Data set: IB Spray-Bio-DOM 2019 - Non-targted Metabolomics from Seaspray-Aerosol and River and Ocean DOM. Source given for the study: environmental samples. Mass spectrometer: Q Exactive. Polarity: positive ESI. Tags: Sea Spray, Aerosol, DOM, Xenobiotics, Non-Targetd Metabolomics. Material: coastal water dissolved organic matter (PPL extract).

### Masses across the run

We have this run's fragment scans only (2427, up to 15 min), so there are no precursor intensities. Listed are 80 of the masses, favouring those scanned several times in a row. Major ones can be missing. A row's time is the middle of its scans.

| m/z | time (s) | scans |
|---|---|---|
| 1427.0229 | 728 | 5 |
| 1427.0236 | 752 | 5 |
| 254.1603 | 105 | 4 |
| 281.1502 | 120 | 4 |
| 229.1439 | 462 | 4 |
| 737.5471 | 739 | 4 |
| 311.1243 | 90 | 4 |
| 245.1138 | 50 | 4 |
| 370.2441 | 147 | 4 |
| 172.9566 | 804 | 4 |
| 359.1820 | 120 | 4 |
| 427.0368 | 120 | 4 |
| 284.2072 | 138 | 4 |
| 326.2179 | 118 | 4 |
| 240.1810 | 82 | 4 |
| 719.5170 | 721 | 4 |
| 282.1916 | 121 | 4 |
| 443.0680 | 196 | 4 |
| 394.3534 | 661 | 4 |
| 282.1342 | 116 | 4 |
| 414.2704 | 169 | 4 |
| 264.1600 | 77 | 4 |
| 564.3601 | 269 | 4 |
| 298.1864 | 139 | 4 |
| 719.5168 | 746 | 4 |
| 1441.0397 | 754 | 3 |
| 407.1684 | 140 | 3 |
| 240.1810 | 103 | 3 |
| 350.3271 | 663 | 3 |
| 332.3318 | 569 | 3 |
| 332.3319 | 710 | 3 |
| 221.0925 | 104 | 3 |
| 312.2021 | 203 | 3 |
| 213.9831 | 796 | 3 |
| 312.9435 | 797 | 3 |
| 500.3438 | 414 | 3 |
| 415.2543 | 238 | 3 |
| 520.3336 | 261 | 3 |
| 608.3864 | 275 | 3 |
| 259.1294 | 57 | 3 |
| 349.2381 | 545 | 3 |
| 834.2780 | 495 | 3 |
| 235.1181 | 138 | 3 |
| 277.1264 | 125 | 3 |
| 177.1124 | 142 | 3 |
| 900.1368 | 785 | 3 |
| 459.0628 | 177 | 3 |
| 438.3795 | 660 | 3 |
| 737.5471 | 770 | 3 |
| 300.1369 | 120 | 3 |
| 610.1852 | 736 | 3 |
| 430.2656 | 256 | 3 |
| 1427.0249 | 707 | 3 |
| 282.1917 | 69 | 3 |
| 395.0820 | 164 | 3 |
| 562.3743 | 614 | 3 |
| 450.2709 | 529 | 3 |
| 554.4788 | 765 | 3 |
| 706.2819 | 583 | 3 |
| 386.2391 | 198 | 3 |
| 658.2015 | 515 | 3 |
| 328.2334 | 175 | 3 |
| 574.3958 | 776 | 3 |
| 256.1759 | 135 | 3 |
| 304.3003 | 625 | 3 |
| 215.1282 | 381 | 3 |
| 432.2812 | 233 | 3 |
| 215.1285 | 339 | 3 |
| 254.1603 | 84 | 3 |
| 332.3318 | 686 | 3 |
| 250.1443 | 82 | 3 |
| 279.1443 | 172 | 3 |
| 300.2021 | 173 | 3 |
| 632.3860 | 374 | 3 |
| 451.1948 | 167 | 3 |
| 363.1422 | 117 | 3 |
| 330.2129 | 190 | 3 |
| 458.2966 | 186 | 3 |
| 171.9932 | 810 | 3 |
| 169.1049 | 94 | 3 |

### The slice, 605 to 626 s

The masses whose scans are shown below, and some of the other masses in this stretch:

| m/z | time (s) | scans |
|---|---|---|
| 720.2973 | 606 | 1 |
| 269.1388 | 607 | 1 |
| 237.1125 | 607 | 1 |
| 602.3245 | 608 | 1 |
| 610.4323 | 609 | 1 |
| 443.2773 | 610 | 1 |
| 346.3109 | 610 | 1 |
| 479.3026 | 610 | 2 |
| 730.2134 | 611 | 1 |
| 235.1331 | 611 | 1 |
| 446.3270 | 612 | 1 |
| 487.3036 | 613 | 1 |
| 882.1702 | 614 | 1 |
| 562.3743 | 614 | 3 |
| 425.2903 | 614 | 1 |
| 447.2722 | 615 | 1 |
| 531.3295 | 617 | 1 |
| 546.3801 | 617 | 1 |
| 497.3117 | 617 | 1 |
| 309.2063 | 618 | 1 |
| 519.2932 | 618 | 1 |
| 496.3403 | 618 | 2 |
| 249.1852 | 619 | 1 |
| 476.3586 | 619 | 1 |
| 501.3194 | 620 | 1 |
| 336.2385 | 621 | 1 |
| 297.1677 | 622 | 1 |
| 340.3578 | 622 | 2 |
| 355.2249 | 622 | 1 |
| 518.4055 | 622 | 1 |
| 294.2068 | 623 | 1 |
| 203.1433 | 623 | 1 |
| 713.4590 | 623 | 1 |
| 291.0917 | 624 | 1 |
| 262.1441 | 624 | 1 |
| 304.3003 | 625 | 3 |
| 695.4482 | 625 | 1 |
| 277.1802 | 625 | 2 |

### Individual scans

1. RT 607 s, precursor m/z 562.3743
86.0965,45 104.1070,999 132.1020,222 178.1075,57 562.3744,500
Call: Tentatively LDGCC 22:6, CCC=CCC=CCC=CCC=CCC=CCC=CCCC(=O)OCC(O)COC(OCC[N+](C)(C)C)C(=O)[O-] or a related isomer (C32H51NO7, [M+H]+). Estimated probability 0.66. Likely class: Glycerolipids.
Assigned peaks:
  86.0965 = C5H12N+
  104.1070 = C5H14NO+
  132.1020 = C6H14NO2+
  178.1075 = C7H16NO4+
  562.3744 = C32H52NO7+ precursor

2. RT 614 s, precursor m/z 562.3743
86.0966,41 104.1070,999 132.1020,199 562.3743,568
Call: Tentatively LDGCC 22:6, CCC=CCC=CCC=CCC=CCC=CCC=CCCC(=O)OCC(O)COC(OCC[N+](C)(C)C)C(=O)[O-] or a related isomer (C32H51NO7, [M+H]+). Estimated probability 0.67. Likely class: Glycerolipids.
Assigned peaks:
  86.0966 = C5H12N+
  104.1070 = C5H14NO+
  132.1020 = C6H14NO2+
  562.3743 = C32H52NO7+ precursor

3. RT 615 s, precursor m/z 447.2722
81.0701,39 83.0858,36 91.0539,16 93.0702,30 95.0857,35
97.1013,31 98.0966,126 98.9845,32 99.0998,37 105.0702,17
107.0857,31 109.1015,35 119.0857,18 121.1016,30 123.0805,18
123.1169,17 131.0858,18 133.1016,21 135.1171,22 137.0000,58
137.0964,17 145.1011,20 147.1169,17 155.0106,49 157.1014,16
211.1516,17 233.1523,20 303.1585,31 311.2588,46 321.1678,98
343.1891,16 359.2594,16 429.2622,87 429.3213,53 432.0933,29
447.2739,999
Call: Ion C24H40NaO6+, likely [M+Na]+ of C24H40O6; structure open. Estimated probability 0.93.
Assigned peaks:
  81.0701 = C6H9+
  83.0858 = C6H11+
  91.0539 = C7H7+
  93.0702 = C7H9+
  95.0857 = C7H11+
  97.1013 = C7H13+
  105.0702 = C8H9+
  107.0857 = C8H11+
  109.1015 = C8H13+
  119.0857 = C9H11+
  121.1016 = C9H13+
  123.0805 = C8H11O+
  123.1169 = C9H15+
  131.0858 = C10H11+
  135.1171 = C10H15+
  137.0964 = C9H13O+
  145.1011 = C11H13+
  147.1169 = C11H15+
  157.1014 = C12H13+
  233.1523 = C13H22NaO2+
  311.2588 = C19H35O3+
  321.1678 = C16H26NaO5+
  343.1891 = C19H28NaO4+
  359.2594 = C23H35O3+
  429.2622 = C24H38NaO5+ loss of H2O
  447.2739 = C24H40NaO6+ precursor

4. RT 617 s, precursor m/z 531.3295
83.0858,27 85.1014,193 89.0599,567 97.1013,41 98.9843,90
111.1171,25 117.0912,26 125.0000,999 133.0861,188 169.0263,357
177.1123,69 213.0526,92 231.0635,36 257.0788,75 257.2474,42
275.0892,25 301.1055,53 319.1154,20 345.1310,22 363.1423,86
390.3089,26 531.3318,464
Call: Ion C24H52O10P+, likely [M+H]+ of C24H51O10P; structure open. Estimated probability 0.96. Likely class: Organic phosphoric acids and derivatives.
Possible structures for C24H51O10P [M+H]+ (probability):
  CCCCCCCCCCCCOCCOCCOCCOCCOCCOCCOP(=O)(O)O (in silico), p=0.21
  not listed, p=0.79
Assigned peaks:
  85.1014 = C6H13+
  89.0599 = C4H9O2+
  97.1013 = C7H13+
  98.9843 = H4O4P+
  125.0000 = C2H6O4P+
  169.0263 = C4H10O5P+
  177.1123 = C8H17O4+
  213.0526 = C6H14O6P+
  257.0788 = C8H18O7P+
  257.2474 = C16H33O2+
  301.1055 = C10H22O8P+
  363.1423 = C12H28O10P+
  531.3318 = C24H52O10P+ precursor

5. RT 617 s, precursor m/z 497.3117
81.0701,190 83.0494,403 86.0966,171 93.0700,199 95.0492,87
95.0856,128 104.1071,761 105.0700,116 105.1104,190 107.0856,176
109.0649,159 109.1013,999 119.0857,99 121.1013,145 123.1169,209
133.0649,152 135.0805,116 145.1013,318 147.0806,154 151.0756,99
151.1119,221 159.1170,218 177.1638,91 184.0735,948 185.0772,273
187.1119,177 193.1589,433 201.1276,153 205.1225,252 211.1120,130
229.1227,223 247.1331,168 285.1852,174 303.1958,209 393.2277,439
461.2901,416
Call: Mass differences fit 2 H2O to 461.2901. Low-mass fragments fit 159.1170 C12H15+, 151.1119 C10H15O+, 145.1013 C11H13+, 135.0805 C9H11O+, 123.1169 C9H15+, 121.1013 C9H13+, 119.0857 C9H11+, 109.1013 C8H13+, 109.0649 C7H9O+, 107.0856 C8H11+, 105.0700 C8H9+, 104.1071 C5H14NO+, 95.0856 C7H11+, 95.0492 C6H7O+, 93.0700 C7H9+, 86.0966 C5H12N+, 83.0494 C5H7O+, 81.0701 C6H9+.

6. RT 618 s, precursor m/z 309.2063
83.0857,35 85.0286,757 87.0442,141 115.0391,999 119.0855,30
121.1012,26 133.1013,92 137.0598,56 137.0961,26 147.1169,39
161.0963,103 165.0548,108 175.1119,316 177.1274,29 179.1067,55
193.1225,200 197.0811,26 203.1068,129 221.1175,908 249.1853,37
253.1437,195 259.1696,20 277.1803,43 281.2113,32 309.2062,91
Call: Ion C18H29O4+, likely [M+H]+ of C18H28O4; structure open. Estimated probability 0.84.
Assigned peaks:
  85.0286 = C4H5O2+
  87.0442 = C4H7O2+
  115.0391 = C5H7O3+
  137.0598 = C8H9O2+
  161.0963 = C11H13O+
  165.0548 = C9H9O3+
  175.1119 = C12H15O+
  179.1067 = C11H15O2+
  193.1225 = C12H17O2+
  221.1175 = C13H17O3+ loss of C5H12O
  253.1437 = C14H21O4+ loss of C4H8
  277.1803 = C17H25O3+ loss of CH4O
  309.2062 = C18H29O4+ precursor

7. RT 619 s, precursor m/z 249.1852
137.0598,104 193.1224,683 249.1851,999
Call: Likely 3',5'-Bis(tert-butyl)-4'-hydroxyacetophenone, CC(=O)c1cc(C(C)(C)C)c(O)c(C(C)(C)C)c1 (C16H24O2, [M+H]+). Estimated probability 0.86.
Possible structures for C16H24O2 [M+H]+ (probability):
  3',5'-Bis(tert-butyl)-4'-hydroxyacetophenone, CC(=O)c1cc(C(C)(C)C)c(O)c(C(C)(C)C)c1, p=0.86
  1-(3,5-dibutyl-4-hydroxyphenyl)ethanone, CCCCc1cc(C(C)=O)cc(CCCC)c1O, p=0.04
  not listed, p=0.10
Assigned peaks:
  137.0598 = C8H9O2+
  193.1224 = C12H17O2+ (*c1cc(C(C)=O)cc(C(C)(C)C)c1O)
  249.1851 = C16H25O2+ precursor

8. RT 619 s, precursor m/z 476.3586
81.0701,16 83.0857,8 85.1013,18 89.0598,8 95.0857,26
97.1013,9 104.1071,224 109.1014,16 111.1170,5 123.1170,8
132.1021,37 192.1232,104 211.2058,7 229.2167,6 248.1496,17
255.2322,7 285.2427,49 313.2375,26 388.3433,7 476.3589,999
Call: Tentative composition C25H50NO7+. Estimated probability 0.61.
Assigned peaks:
  81.0701 = C6H9+
  85.1013 = C6H13+
  95.0857 = C7H11+
  104.1071 = C5H14NO+
  109.1014 = C8H13+
  132.1021 = C6H14NO2+
  192.1232 = C8H18NO4+
  248.1496 = C11H22NO5+
  285.2427 = C17H33O3+
  313.2375 = C18H33O4+
  476.3589 = C25H50NO7+ precursor

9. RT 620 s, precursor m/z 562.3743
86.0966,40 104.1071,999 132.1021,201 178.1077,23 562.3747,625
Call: Tentatively LDGCC 22:6, CCC=CCC=CCC=CCC=CCC=CCC=CCCC(=O)OCC(O)COC(OCC[N+](C)(C)C)C(=O)[O-] or a related isomer (C32H51NO7, [M+H]+). Estimated probability 0.67. Likely class: Glycerolipids.
Assigned peaks:
  86.0966 = C5H12N+
  104.1071 = C5H14NO+
  132.1021 = C6H14NO2+
  562.3747 = C32H52NO7+ precursor

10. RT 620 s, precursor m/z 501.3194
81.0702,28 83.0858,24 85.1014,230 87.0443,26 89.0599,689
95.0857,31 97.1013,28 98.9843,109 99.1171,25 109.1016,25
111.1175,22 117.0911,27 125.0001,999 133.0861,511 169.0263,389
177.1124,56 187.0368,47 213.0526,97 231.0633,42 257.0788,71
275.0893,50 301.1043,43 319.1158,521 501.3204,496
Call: Tentatively CCCCCCCCCCCCCOCCOCCOCCOCCOCCOP(=O)(O)O or a related isomer (C23H49O9P, [M+H]+). Estimated probability 0.50. Likely class: Organic phosphoric acids and derivatives.
Possible structures for C23H49O9P [M+H]+ (probability):
  CCCCCCCCCCCCCOCCOCCOCCOCCOCCOP(=O)(O)O, p=0.21
  not listed, p=0.79
Assigned peaks:
  85.1014 = C6H13+
  89.0599 = C4H9O2+
  98.9843 = H4O4P+
  125.0001 = C2H6O4P+
  169.0263 = C4H10O5P+
  177.1124 = C8H17O4+
  187.0368 = C4H12O6P+
  213.0526 = C6H14O6P+
  231.0633 = C6H16O7P+
  257.0788 = C8H18O7P+
  275.0893 = C8H20O8P+
  301.1043 = C10H22O8P+
  319.1158 = C10H24O9P+
  501.3204 = C23H50O9P+ precursor

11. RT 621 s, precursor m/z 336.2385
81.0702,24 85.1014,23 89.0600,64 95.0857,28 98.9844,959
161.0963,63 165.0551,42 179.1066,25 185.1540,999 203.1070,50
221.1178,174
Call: Tentative composition C16H34NO6+. This spectrum alone may not be enough to confirm it. Much of the strong signal is not assigned to this ion.

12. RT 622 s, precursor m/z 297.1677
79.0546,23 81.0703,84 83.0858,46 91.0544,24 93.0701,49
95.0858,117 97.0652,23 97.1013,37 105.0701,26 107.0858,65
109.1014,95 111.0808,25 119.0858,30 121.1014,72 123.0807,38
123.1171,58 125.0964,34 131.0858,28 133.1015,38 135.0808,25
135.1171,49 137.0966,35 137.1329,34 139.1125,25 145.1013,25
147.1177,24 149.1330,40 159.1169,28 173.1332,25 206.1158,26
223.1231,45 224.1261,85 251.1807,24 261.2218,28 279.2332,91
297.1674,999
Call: Ion formula C14H26NaO5+; adduct and structure open. Another ion of the same compound would help confirm this. Estimated probability 0.95.
Assigned peaks:
  79.0546 = C6H7+
  81.0703 = C6H9+
  83.0858 = C6H11+
  91.0544 = C7H7+
  93.0701 = C7H9+
  95.0858 = C7H11+
  97.0652 = C6H9O+
  97.1013 = C7H13+
  105.0701 = C8H9+
  107.0858 = C8H11+
  109.1014 = C8H13+
  111.0808 = C7H11O+
  119.0858 = C9H11+
  121.1014 = C9H13+
  123.0807 = C8H11O+
  123.1171 = C9H15+
  125.0964 = C8H13O+
  131.0858 = C10H11+
  135.0808 = C9H11O+
  135.1171 = C10H15+
  137.0966 = C9H13O+
  137.1329 = C10H17+
  139.1125 = C9H15O+
  145.1013 = C11H13+
  147.1177 = C11H15+
  149.1330 = C11H17+
  159.1169 = C12H15+
  173.1332 = C13H17+
  297.1674 = C14H26NaO5+ precursor

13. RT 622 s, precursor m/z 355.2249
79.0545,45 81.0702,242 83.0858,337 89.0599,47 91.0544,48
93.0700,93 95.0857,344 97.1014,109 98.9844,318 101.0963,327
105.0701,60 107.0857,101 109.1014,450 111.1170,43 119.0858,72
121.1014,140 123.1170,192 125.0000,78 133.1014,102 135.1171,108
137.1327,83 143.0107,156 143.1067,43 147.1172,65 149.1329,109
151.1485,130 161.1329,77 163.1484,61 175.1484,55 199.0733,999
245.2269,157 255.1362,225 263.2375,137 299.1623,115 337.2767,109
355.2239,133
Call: Ion C16H36O6P+, likely [M+H]+ of C16H35O6P; structure open. A better scan would help confirm this. Estimated probability 0.84.
Possible structures for C16H35O6P [M+H]+ (probability):
  CCCCOCCOP(=O)(OCCCC)OCCOCCCC (in silico), p=0.17
  not listed, p=0.83
Assigned peaks:
  79.0545 = C6H7+
  81.0702 = C6H9+
  83.0858 = C6H11+
  89.0599 = C4H9O2+
  91.0544 = C7H7+
  93.0700 = C7H9+
  95.0857 = C7H11+
  97.1014 = C7H13+
  98.9844 = H4O4P+
  101.0963 = C6H13O+
  105.0701 = C8H9+
  107.0857 = C8H11+
  109.1014 = C8H13+
  111.1170 = C8H15+
  119.0858 = C9H11+
  121.1014 = C9H13+
  123.1170 = C9H15+
  125.0000 = C2H6O4P+
  135.1171 = C10H15+
  137.1327 = C10H17+
  143.0107 = C2H8O5P+
  143.1067 = C8H15O2+
  147.1172 = C11H15+
  149.1329 = C11H17+
  151.1485 = C11H19+
  161.1329 = C12H17+
  163.1484 = C12H19+
  175.1484 = C13H19+
  199.0733 = C6H16O5P+
  255.1362 = C10H24O5P+
  299.1623 = C12H28O6P+ loss of C4H8
  355.2239 = C16H36O6P+ precursor

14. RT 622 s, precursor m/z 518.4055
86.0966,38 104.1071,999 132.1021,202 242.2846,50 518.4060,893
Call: Tentatively LDGCC 18:0, CCCCCCCCCCCCCCCCCC(=O)OCC(O)COC(OCC[N+](C)(C)C)C(=O)[O-] or a related isomer (C28H55NO7, [M+H]+). Estimated probability 0.61.
Assigned peaks:
  104.1071 = C5H14NO+
  132.1021 = C6H14NO2+
  242.2846 = C16H36N+
  518.4060 = C28H56NO7+ precursor

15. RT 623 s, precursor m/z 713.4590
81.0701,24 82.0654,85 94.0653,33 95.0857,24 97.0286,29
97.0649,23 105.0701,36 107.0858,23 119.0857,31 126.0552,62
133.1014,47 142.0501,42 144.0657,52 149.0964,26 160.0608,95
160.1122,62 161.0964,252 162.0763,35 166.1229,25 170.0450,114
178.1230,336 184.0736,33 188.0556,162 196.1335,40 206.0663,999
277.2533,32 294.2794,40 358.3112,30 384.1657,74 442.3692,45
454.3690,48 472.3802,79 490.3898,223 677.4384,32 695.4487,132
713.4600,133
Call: Tentative composition C37H65N2O11+. Estimated probability 0.79.
Assigned peaks:
  82.0654 = C5H8N+
  126.0552 = C6H8NO2+
  142.0501 = C6H8NO3+
  144.0657 = C6H10NO3+
  160.0608 = C6H10NO4+
  160.1122 = C11H14N+
  161.0964 = C11H13O+
  170.0450 = C7H8NO4+
  178.1230 = C11H16NO+
  188.0556 = C7H10NO5+
  196.1335 = C11H18NO2+
  206.0663 = C7H12NO6+
  384.1657 = C18H26NO8+
  442.3692 = C29H48NO2+
  454.3690 = C30H48NO2+
  472.3802 = C30H50NO3+
  490.3898 = C30H52NO4+
  695.4487 = C37H63N2O10+ loss of H2O
  713.4600 = C37H65N2O11+ precursor

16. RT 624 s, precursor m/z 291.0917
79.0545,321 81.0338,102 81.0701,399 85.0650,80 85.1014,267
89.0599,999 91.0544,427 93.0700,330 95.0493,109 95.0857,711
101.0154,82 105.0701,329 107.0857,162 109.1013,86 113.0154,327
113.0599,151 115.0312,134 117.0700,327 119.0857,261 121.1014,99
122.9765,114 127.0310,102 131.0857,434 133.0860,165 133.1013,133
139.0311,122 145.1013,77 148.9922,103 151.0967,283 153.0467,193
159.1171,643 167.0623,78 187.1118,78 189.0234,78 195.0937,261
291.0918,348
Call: Tentative formulas, best first: C13H21ClO3P+, score 0.09. Low-mass fragments fit 159.1171 C12H15+, 151.0967 C6H15O4+, 121.1014 C9H13+, 119.0857 C9H11+, 113.0599 C6H9O2+, 109.1013 C8H13+, 107.0857 C8H11+, 105.0701 C8H9+, 95.0857 C7H11+, 95.0493 C6H7O+, 93.0700 C7H9+, 91.0544 C7H7+, 89.0599 C4H9O2+, 85.1014 C6H13+, 85.0650 C5H9O+, 81.0701 C6H9+, 81.0338 C5H5O+, 79.0545 C6H7+.

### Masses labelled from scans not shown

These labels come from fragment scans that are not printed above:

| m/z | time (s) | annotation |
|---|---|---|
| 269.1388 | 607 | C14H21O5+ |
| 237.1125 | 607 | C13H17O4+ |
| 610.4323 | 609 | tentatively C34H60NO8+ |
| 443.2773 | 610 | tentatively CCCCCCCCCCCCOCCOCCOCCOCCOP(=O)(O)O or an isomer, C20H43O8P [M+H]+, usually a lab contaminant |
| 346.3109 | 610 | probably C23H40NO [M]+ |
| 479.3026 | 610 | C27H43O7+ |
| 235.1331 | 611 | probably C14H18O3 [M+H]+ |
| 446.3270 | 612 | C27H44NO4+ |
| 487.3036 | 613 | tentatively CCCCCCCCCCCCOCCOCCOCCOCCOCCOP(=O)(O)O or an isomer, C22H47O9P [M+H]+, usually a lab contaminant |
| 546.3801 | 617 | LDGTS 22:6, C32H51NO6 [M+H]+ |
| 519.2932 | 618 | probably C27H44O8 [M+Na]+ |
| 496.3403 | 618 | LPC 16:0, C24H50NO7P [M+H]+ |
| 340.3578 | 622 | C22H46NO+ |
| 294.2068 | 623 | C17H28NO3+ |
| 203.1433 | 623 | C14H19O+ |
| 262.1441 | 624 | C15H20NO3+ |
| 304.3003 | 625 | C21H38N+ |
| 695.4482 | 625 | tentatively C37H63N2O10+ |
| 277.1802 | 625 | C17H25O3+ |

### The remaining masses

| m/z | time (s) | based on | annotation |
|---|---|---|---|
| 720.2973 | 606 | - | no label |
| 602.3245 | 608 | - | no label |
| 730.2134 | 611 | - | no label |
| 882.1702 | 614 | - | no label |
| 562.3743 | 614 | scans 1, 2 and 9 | tentatively LDGCC 22:6 or an isomer, C32H51NO7 [M+H]+ |
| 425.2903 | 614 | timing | probably [M+H]+ of the molecule that gives 447.2722 (C24H40O6) |
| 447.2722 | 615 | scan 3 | probably C24H40O6 [M+Na]+ |
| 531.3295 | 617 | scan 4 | probably C24H51O10P [M+H]+ |
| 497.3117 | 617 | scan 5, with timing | probably [M+H]+ of the molecule that gives 519.2932 (C27H44O8) |
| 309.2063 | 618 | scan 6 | probably C18H28O4 [M+H]+ |
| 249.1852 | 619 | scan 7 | likely 3',5'-Bis(tert-butyl)-4'-hydroxyacetophenone, C16H24O2 [M+H]+, usually a lab contaminant |
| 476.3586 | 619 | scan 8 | tentatively C25H50NO7+ |
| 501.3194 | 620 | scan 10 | tentatively CCCCCCCCCCCCCOCCOCCOCCOCCOCCOP(=O)(O)O or an isomer, C23H49O9P [M+H]+, usually a lab contaminant |
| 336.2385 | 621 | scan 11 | tentatively C16H34NO6+ (the spectrum may be mixed) |
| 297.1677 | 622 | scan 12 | probably C14H26NaO5+ |
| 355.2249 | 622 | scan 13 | probably C16H35O6P [M+H]+ |
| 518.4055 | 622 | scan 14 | tentatively LDGCC 18:0 or an isomer, C28H55NO7 [M+H]+ |
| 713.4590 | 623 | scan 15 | tentatively C37H65N2O11+ |
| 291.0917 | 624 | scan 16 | no label |

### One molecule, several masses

- At 615 s, 2 masses probably come from one molecule, C24H40O6: 447.2722 [M+Na]+ and 425.2903 [M+H]+.
- At 618 s, 2 masses probably come from one molecule, C27H44O8: 519.2932 [M+Na]+ and 497.3117 [M+H]+.